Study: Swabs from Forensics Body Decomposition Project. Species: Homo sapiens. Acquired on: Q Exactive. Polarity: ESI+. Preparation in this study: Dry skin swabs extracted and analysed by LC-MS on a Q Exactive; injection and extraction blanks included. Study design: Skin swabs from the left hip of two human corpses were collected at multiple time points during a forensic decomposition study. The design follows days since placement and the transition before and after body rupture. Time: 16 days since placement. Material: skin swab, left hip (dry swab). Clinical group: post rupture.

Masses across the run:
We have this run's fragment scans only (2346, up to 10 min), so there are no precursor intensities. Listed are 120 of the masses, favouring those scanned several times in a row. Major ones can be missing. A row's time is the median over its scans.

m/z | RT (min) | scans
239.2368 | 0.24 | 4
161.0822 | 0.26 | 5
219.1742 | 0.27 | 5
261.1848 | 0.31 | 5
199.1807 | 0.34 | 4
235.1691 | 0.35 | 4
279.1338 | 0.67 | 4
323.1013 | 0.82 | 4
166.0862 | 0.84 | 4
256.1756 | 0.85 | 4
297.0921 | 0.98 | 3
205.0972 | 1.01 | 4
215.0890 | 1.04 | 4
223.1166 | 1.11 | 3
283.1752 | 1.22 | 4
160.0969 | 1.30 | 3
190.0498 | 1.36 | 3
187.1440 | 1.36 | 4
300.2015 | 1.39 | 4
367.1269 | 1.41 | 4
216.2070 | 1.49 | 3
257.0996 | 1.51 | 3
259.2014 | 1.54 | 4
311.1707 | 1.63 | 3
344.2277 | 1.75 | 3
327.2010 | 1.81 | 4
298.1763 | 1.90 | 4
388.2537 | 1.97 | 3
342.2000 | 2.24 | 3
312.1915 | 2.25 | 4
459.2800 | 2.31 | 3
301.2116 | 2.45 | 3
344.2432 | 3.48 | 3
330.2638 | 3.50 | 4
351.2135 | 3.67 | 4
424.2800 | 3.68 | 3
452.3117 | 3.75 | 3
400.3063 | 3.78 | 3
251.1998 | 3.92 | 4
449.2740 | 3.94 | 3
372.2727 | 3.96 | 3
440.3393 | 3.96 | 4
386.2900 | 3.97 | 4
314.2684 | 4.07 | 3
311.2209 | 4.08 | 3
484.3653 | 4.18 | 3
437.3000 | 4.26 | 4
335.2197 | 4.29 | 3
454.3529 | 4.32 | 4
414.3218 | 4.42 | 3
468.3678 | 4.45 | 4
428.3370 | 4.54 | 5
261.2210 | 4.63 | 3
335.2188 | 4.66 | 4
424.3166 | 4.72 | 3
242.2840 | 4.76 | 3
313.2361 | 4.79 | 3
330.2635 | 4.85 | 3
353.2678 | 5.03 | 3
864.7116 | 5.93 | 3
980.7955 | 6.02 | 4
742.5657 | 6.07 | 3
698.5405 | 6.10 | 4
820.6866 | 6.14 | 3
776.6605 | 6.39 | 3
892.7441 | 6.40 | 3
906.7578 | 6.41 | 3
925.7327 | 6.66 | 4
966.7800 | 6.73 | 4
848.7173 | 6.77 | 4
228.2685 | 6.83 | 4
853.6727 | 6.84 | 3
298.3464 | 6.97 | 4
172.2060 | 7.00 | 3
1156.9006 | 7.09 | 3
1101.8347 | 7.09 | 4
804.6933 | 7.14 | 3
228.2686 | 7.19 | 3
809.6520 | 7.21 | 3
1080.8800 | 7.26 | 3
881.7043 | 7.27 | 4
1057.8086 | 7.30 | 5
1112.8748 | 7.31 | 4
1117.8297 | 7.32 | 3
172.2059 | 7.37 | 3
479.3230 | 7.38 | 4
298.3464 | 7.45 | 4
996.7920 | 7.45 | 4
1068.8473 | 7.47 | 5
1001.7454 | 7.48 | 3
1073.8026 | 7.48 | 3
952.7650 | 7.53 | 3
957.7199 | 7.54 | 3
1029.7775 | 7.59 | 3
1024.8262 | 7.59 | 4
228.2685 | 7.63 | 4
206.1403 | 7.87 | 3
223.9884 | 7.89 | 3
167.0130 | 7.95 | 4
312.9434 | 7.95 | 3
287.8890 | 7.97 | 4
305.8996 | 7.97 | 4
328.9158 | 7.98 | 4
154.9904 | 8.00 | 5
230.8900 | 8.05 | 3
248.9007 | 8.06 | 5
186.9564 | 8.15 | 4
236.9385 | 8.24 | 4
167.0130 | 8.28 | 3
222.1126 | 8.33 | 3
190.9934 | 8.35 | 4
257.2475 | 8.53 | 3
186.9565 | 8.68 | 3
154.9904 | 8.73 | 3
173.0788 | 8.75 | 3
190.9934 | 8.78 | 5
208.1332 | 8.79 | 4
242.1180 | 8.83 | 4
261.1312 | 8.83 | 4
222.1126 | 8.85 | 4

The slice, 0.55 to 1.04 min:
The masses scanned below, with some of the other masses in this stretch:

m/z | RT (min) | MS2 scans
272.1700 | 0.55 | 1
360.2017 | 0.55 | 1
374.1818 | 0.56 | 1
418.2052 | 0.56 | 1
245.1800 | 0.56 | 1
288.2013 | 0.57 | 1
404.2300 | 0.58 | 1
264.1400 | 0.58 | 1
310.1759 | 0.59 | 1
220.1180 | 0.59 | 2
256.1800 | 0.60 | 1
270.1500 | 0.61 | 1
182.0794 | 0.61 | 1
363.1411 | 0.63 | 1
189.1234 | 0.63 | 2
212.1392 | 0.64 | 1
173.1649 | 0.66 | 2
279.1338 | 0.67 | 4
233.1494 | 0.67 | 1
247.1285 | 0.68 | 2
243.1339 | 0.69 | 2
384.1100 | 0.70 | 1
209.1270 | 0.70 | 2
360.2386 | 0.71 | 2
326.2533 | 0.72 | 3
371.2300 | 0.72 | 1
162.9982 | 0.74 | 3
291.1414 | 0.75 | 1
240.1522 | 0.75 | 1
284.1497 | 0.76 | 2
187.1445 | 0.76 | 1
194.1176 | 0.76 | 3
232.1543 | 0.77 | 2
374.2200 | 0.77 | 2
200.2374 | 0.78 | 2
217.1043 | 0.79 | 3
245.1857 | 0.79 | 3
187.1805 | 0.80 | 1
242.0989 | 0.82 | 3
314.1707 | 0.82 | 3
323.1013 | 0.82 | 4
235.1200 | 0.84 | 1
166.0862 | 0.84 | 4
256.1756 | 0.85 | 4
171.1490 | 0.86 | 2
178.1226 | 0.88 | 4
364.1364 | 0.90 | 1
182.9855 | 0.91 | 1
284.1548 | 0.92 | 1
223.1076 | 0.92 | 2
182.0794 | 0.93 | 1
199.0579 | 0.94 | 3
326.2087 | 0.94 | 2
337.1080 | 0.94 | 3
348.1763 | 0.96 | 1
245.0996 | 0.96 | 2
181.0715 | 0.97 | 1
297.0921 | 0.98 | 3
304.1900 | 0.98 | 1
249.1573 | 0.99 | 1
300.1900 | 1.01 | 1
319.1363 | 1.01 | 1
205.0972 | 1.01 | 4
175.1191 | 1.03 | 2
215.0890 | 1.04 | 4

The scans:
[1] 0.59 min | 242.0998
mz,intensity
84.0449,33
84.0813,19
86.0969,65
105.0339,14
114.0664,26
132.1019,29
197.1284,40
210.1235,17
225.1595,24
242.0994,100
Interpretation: The ion is C9H17NNaO5+. This ion alone may not settle the call. (p = 0.91).
Peak assignments: 84.0449 = C4H6NO+ (loss of C5H11NaO4); 84.0813 = C5H10N+ (loss of C4H7NaO5); 86.0969 = C5H12N+ (loss of C4H5NaO5); 105.0339 = C7H5O+; 132.1019 = C6H14NO2+ (loss of C3H3NaO3); 242.0994 = C9H17NNaO5+ precursor

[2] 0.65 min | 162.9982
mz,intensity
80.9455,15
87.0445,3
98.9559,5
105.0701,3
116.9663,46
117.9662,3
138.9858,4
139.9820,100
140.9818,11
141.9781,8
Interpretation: Reads as inorganic or metal-containing ion. (p = 0.80)

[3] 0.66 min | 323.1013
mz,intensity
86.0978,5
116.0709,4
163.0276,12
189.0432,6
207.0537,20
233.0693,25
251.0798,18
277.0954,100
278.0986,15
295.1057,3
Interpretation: Reads as metal adduct ion. (p = 0.51)

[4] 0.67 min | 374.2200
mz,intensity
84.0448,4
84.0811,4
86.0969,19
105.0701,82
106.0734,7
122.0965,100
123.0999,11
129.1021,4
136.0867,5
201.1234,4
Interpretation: Small ions: 136.0867 C7H10N3+, 122.0965 C8H12N+, 105.0701 C8H9+, 86.0969 C5H12N+. Commonly read as 86.0969 (leucine or isoleucine immonium), though other structures fit. No confident formula. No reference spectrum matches.

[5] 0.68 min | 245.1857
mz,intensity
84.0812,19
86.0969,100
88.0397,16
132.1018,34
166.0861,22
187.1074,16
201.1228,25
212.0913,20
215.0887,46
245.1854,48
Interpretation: Ion C12H25N2O3+, likely [M+H]+ of C12H24N2O3; structure open. (p = 0.91). Likely class: Carboxylic acids and derivatives.
Chance of each structure for C12H24N2O3 [M+H]+: Leucylleucine, CC(C)CC(N)C(=O)NC(CC(C)C)C(=O)O (0.10); H-Leu-Ile-OH, CCC(C)C(NC(=O)C(N)CC(C)C)C(=O)O (0.05); other (0.85)
Peak assignments: 84.0812 = C5H10N+ (loss of C7H15NO3); 86.0969 = C5H12N+ (loss of C7H13NO3); 88.0397 = C3H6NO2+ (loss of C9H19NO); 132.1018 = C6H14NO2+ (loss of C6H11NO); 187.1074 = C8H15N2O3+ (loss of C4H10); 201.1228 = C9H17N2O3+ (loss of C3H8); 245.1854 = C12H25N2O3+ precursor

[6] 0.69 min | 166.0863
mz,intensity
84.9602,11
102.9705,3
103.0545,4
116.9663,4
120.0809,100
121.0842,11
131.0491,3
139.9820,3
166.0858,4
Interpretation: The ion is C9H12NO2+. (p = 1.00). Likely class: Carboxylic acids and derivatives. Possibly formed in the source.
Peak assignments: 120.0809 = C8H10N+ (loss of CH2O2); 166.0858 = C9H12NO2+ precursor

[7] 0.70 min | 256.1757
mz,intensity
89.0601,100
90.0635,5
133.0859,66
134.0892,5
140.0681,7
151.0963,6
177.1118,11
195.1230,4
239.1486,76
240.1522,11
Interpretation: C10H22O6, seen as [M+NH4]+; assigned to pentaethylene glycol, OCCOCCOCCOCCOCCO. (p = 0.90). Likely class: Organooxygen compounds.
Chance of each structure for C10H22O6 [M+NH4]+: pentaethylene glycol, OCCOCCOCCOCCOCCO (0.90); other (0.10)
Peak assignments: 89.0601 = C4H9O2+; 133.0859 = C6H13O3+; 151.0963 = C6H15O4+ (loss of C4H11NO2); 177.1118 = C8H17O4+; 195.1230 = C8H19O5+ (loss of C2H7NO); 239.1486 = C10H23O6+ (loss of NH3)

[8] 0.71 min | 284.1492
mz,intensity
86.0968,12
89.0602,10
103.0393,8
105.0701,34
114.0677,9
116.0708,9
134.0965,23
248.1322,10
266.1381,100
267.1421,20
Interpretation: Ion C14H22NO5+, likely [M+H]+ of C14H21NO5; structure open. (p = 0.88).
Peak assignments: 86.0968 = C5H12N+ (loss of C9H10O5); 89.0602 = C4H9O2+ (loss of C10H13NO3); 103.0393 = C4H7O3+ (loss of C10H15NO2); 105.0701 = C8H9+ (loss of C6H13NO5); 116.0708 = C5H10NO2+ (loss of C9H12O3); 134.0965 = C9H12N+ (loss of C5H10O5); 266.1381 = C14H20NO4+ (loss of H2O)

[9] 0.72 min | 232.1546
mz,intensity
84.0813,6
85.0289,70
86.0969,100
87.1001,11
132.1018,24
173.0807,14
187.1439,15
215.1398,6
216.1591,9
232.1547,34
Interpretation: [M+H]+ of CAR 4:0, C11H21NO4 (rule-based lipid annotation).
Peak assignments: 84.0813 = C5H10N+ (loss of C6H12O4); 85.0289 = C4H5O2+ (loss of C7H17NO2); 86.0969 = C5H12N+ (loss of C6H10O4); 132.1018 = C6H14NO2+ (loss of C5H8O2); 173.0807 = C8H13O4+ (loss of C3H9N); 232.1547 = C11H22NO4+ precursor

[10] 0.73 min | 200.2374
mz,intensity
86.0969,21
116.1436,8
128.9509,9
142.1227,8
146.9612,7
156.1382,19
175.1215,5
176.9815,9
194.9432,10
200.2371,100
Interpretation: Reads as inorganic or metal-containing ion. A better scan would help confirm this. (p = 0.78)

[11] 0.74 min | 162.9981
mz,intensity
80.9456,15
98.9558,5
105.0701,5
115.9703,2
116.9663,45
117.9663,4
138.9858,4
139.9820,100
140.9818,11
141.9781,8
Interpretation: Reads as inorganic or metal-containing ion. (p = 0.80)

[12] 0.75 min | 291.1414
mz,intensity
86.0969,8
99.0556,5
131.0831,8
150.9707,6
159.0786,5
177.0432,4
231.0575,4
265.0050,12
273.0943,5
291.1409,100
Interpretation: Small ions: 99.0556 C4H7N2O+, 86.0969 C5H12N+. Commonly read as 86.0969 (leucine or isoleucine immonium), though other structures fit. No confident formula. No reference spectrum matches.

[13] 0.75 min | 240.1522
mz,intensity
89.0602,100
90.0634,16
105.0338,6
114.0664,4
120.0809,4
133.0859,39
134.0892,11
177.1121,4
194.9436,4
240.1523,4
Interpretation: Likely pentaethylene glycol, OCCOCCOCCOCCOCCO (C10H22O6, [M+H]+). The selected precursor is its M+1 isotope peak. (p = 0.83)

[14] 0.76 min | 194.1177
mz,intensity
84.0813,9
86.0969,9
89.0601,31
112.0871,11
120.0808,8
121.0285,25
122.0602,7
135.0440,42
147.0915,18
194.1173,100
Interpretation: The ion is C11H16NO2+. (p = 0.98).
Peak assignments: 84.0813 = C5H10N+ (loss of C6H6O2); 86.0969 = C5H12N+ (loss of C6H4O2); 120.0808 = C8H10N+ (loss of C3H6O2); 121.0285 = C7H5O2+ (loss of C4H11N); 122.0602 = C7H8NO+ (loss of C4H8O); 135.0440 = C8H7O2+ (loss of C3H9N); 194.1173 = C11H16NO2+ precursor

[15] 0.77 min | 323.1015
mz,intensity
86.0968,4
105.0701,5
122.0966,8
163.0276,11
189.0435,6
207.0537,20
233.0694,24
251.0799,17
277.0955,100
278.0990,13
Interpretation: Reads as metal adduct ion. (p = 0.51)

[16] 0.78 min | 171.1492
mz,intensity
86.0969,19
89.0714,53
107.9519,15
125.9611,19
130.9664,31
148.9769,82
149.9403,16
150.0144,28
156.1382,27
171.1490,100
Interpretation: Tentative composition C9H19N2O+.

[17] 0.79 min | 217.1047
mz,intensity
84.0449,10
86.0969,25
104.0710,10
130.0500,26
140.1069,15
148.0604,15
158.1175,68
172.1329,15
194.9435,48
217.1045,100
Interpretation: Small ions: 86.0969 C5H12N+, 84.0449 C4H6NO+. Commonly read as 86.0969 (leucine or isoleucine immonium), though other structures fit. No confident formula. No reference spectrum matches.

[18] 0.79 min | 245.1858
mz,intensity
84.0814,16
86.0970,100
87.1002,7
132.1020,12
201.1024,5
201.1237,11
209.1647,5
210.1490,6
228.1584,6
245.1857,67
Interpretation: Ion C12H25N2O3+, likely [M+H]+ of C12H24N2O3; structure open. (p = 0.91).
Chance of each structure for C12H24N2O3 [M+H]+: NCCCCCNC(=O)CCCCCC(=O)O (in silico) (0.20); other (0.80)
Peak assignments: 84.0814 = C5H10N+ (loss of C7H15NO3); 86.0970 = C5H12N+ (loss of C7H13NO3); 132.1020 = C6H14NO2+ (loss of C6H11NO); 201.1237 = C9H17N2O3+ (loss of C3H8); 209.1647 = C12H21N2O+ (loss of 2 H2O); 210.1490 = C12H20NO2+ (loss of H2O + NH3); 245.1857 = C12H25N2O3+ precursor

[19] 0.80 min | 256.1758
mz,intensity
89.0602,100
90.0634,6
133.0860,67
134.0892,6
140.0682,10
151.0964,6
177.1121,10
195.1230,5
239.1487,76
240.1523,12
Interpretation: Likely pentaethylene glycol, OCCOCCOCCOCCOCCO (C10H22O6, [M+NH4]+). (p = 0.90).
Chance of each structure for C10H22O6 [M+NH4]+: pentaethylene glycol, OCCOCCOCCOCCOCCO (0.90); other (0.10)
Peak assignments: 89.0602 = C4H9O2+; 133.0860 = C6H13O3+; 151.0964 = C6H15O4+ (loss of C4H11NO2); 177.1121 = C8H17O4+; 195.1230 = C8H19O5+ (loss of C2H7NO); 239.1487 = C10H23O6+ (loss of NH3)

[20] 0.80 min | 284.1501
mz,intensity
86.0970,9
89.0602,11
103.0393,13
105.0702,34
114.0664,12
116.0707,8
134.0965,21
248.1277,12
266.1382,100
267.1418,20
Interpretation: Ion C14H22NO5+, likely [M+H]+ of C14H21NO5; structure open. (p = 0.88).
Peak assignments: 86.0970 = C5H12N+ (loss of C9H10O5); 89.0602 = C4H9O2+ (loss of C10H13NO3); 103.0393 = C4H7O3+ (loss of C10H15NO2); 105.0702 = C8H9+ (loss of C6H13NO5); 116.0707 = C5H10NO2+ (loss of C9H12O3); 134.0965 = C9H12N+ (loss of C5H10O5); 248.1277 = C14H18NO3+ (loss of 2 H2O); 266.1382 = C14H20NO4+ (loss of H2O)

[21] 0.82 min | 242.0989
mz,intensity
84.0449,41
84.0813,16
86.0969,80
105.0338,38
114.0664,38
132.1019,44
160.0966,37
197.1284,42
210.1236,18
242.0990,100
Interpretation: Small ions: 86.0969 C5H12N+, 84.0813 C5H10N+, 84.0449 C4H6NO+. Commonly read as 86.0969 (leucine or isoleucine immonium), 84.0813 (lysine or pipecolate immonium), 84.0449 (glutamate or glutamine fragment), though other structures fit. No confident formula. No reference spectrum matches.

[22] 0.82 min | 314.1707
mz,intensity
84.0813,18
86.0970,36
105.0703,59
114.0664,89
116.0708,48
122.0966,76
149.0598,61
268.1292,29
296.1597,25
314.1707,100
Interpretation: Tentative composition C14H24N3O5+. The call may need more than this one scan. (p = 0.55).
Chance of each structure for C14H23N3O5 [M+H]+: Thr-Pro-Pro, CC(O)C(N)C(=O)N1CCCC1C(=O)N1CCCC1C(=O)O (0.32); other (0.68)
Peak assignments: 84.0813 = C5H10N+; 86.0970 = C5H12N+; 105.0703 = C8H9+; 114.0664 = C4H8N3O+; 116.0708 = C5H10NO2+ (loss of C9H14N2O3); 122.0966 = C8H12N+ (loss of C6H12N2O5); 149.0598 = C9H9O2+ (loss of C5H15N3O3); 268.1292 = C12H18N3O4+ (loss of C2H6O); 296.1597 = C14H22N3O4+ (loss of H2O); 314.1707 = C14H24N3O5+ precursor

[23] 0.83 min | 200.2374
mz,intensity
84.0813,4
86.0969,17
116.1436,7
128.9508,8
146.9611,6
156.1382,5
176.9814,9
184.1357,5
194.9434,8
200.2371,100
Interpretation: Reads as inorganic or metal-containing ion. A better scan would help confirm this. (p = 0.78)

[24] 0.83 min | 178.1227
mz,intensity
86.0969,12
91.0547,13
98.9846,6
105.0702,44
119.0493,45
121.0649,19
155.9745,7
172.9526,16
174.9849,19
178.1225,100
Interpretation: Ion C11H16NO+, likely [M+H]+ of C11H15NO; structure open. (p = 0.80).
Peak assignments: 86.0969 = C5H12N+ (loss of C6H4O); 91.0547 = C7H7+ (loss of C4H9NO); 105.0702 = C8H9+ (loss of C3H7NO); 119.0493 = C8H7O+ (loss of C3H9N); 121.0649 = C8H9O+ (loss of C3H7N); 178.1225 = C11H16NO+ precursor

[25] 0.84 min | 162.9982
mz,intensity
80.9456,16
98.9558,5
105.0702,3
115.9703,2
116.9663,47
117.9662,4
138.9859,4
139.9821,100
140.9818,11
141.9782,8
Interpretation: Reads as inorganic or metal-containing ion. (p = 0.80)

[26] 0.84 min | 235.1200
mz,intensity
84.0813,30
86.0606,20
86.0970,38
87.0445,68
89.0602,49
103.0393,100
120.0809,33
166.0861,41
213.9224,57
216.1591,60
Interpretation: Small ions: 120.0809 C8H10N+, 89.0602 C4H9O2+, 87.0445 C4H7O2+, 86.0970 C5H12N+, 86.0606 C4H8NO+, 84.0813 C5H10N+. Commonly read as 120.0809 (phenylalanine immonium), 89.0602 (polyethylene glycol unit), 86.0970 (leucine or isoleucine immonium), though other structures fit. No confident formula. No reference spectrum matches.

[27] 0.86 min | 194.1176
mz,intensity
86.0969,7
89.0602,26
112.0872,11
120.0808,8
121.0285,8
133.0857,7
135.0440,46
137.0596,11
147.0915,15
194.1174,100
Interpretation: Ion C11H16NO2+, likely [M+H]+ of C11H15NO2; structure open. (p = 0.76).
Peak assignments: 86.0969 = C5H12N+ (loss of C6H4O2); 120.0808 = C8H10N+ (loss of C3H6O2); 121.0285 = C7H5O2+ (loss of C4H11N); 135.0440 = C8H7O2+ (loss of C3H9N); 137.0596 = C8H9O2+ (loss of C3H7N); 194.1174 = C11H16NO2+ precursor

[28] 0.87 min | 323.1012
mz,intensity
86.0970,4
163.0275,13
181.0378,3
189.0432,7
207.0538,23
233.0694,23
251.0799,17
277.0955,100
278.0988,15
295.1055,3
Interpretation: Reads as metal adduct ion. (p = 0.51)

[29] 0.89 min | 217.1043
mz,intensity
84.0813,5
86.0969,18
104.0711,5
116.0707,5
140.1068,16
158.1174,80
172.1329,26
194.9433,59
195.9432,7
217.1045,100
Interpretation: Reads as inorganic or metal-containing ion. A better scan would help confirm this. (p = 0.78)

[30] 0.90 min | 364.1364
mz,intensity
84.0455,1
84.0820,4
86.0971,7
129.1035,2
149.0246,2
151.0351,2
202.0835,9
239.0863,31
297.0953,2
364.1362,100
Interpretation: Precursor loses C6H10O5 to 202.0835. Small ions: 86.0971 C5H12N+. Commonly read as 86.0971 (leucine or isoleucine immonium), though other structures fit. No confident formula. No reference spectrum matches.

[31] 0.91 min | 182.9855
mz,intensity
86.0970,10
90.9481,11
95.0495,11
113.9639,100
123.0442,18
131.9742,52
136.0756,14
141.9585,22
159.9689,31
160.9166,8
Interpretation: Reads as inorganic or metal-containing ion. (p = 0.80)

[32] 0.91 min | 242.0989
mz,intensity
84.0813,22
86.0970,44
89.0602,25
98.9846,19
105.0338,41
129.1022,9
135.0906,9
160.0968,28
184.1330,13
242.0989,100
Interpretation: Small ions: 89.0602 C4H9O2+, 86.0970 C5H12N+, 84.0813 C5H10N+. Commonly read as 89.0602 (polyethylene glycol unit), 86.0970 (leucine or isoleucine immonium), 84.0813 (lysine or pipecolate immonium), though other structures fit. No confident formula. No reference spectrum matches.

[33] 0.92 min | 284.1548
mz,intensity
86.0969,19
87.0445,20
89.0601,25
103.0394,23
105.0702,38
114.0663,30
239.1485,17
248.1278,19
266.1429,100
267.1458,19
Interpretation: Small ions: 89.0601 C4H9O2+, 86.0969 C5H12N+. Commonly read as 89.0601 (polyethylene glycol unit), 86.0969 (leucine or isoleucine immonium), though other structures fit. No confident formula. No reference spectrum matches.

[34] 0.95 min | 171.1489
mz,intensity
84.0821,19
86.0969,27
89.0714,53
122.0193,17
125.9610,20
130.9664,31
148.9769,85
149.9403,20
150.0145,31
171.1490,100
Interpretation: Tentative composition C9H19N2O+. Some main peaks are unassigned, so the spectrum may be mixed.

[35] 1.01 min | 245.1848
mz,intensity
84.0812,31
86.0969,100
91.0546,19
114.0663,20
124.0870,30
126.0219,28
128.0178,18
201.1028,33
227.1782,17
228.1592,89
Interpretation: Ion C12H25N2O3+, likely [M+H]+ of C12H24N2O3; structure open. (p = 0.79).
Chance of each structure for C12H24N2O3 [M+H]+: NCCCCCNC(=O)CCCCCC(=O)O (in silico) (0.11); other (0.89)
Peak assignments: 84.0812 = C5H10N+ (loss of C7H15NO3); 86.0969 = C5H12N+ (loss of C7H13NO3); 91.0546 = C7H7+; 228.1592 = C12H22NO3+ (loss of NH3)

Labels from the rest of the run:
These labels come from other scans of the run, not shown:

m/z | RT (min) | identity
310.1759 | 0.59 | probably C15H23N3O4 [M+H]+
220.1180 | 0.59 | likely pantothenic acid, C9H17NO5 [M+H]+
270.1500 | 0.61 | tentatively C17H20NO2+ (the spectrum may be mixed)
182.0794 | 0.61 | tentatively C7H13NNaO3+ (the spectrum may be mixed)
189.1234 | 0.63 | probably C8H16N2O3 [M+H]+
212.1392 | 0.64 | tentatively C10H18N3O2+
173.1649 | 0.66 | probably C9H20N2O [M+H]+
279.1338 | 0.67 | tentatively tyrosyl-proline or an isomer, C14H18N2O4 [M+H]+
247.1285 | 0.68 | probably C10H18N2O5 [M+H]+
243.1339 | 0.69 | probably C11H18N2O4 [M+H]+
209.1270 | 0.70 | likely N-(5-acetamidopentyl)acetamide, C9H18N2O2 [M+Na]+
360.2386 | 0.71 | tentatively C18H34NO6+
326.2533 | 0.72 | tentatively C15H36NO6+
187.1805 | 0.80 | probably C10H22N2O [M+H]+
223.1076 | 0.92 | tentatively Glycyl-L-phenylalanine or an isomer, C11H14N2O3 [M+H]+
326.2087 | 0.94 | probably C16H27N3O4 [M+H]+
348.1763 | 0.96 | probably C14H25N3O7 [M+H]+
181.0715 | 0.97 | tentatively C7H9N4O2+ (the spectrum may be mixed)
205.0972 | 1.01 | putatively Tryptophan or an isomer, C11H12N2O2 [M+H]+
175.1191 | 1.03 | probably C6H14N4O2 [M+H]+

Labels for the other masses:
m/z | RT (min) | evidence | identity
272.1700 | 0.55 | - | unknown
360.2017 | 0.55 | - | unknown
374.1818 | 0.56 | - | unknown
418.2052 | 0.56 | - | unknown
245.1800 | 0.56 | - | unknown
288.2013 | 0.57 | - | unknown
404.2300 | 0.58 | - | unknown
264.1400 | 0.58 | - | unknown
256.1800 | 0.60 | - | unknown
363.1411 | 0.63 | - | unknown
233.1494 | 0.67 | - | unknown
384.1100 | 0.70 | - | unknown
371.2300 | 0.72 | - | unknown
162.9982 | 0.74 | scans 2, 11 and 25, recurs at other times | probably an inorganic or metal-containing ion (perhaps background, or a peak's tail)
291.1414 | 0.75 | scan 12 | unknown
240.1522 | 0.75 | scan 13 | perhaps an isotope peak of C10H23O6+
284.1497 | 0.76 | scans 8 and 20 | probably C14H21NO5 [M+H]+
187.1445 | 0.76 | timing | probably [M+H]+ of the molecule that gives 209.1270 (likely N-(5-acetamidopentyl)acetamide)
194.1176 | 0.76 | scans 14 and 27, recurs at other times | probably C11H15NO2 [M+H]+ (perhaps background, or a peak's tail)
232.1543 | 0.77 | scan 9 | CAR 4:0, C11H21NO4 [M+H]+
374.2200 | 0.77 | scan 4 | unknown
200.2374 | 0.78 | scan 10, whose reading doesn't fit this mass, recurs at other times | unknown (perhaps background, or a peak's tail)
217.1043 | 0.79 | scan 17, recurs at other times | unknown (perhaps background, or a peak's tail)
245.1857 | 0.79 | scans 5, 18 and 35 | probably C12H24N2O3 [M+H]+
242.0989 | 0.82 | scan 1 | probably C9H17NNaO5+
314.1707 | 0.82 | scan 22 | tentatively C14H24N3O5+
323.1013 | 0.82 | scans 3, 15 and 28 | probably a metal adduct ion
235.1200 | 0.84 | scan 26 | unknown
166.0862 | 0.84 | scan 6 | C9H12NO2+
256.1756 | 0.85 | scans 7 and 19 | pentaethylene glycol, C10H22O6 [M+NH4]+, usually a lab contaminant
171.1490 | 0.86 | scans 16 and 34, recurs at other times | tentatively C9H19N2O+ (perhaps background, or a peak's tail)
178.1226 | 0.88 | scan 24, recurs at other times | probably C11H15NO [M+H]+ (perhaps background, or a peak's tail)
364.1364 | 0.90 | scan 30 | unknown
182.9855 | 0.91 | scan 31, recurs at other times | probably an inorganic or metal-containing ion (perhaps background, or a peak's tail)
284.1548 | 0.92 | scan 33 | unknown
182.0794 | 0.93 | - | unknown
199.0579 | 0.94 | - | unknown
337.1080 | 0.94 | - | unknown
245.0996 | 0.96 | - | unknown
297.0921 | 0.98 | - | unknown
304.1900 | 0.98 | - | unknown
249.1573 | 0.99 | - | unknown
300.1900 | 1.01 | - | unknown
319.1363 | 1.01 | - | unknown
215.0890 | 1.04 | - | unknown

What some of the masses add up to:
- At 0.70 min, 2 masses probably come from one molecule, likely N-(5-acetamidopentyl)acetamide (C9H18N2O2): 209.1270 [M+Na]+ and 187.1445 [M+H]+.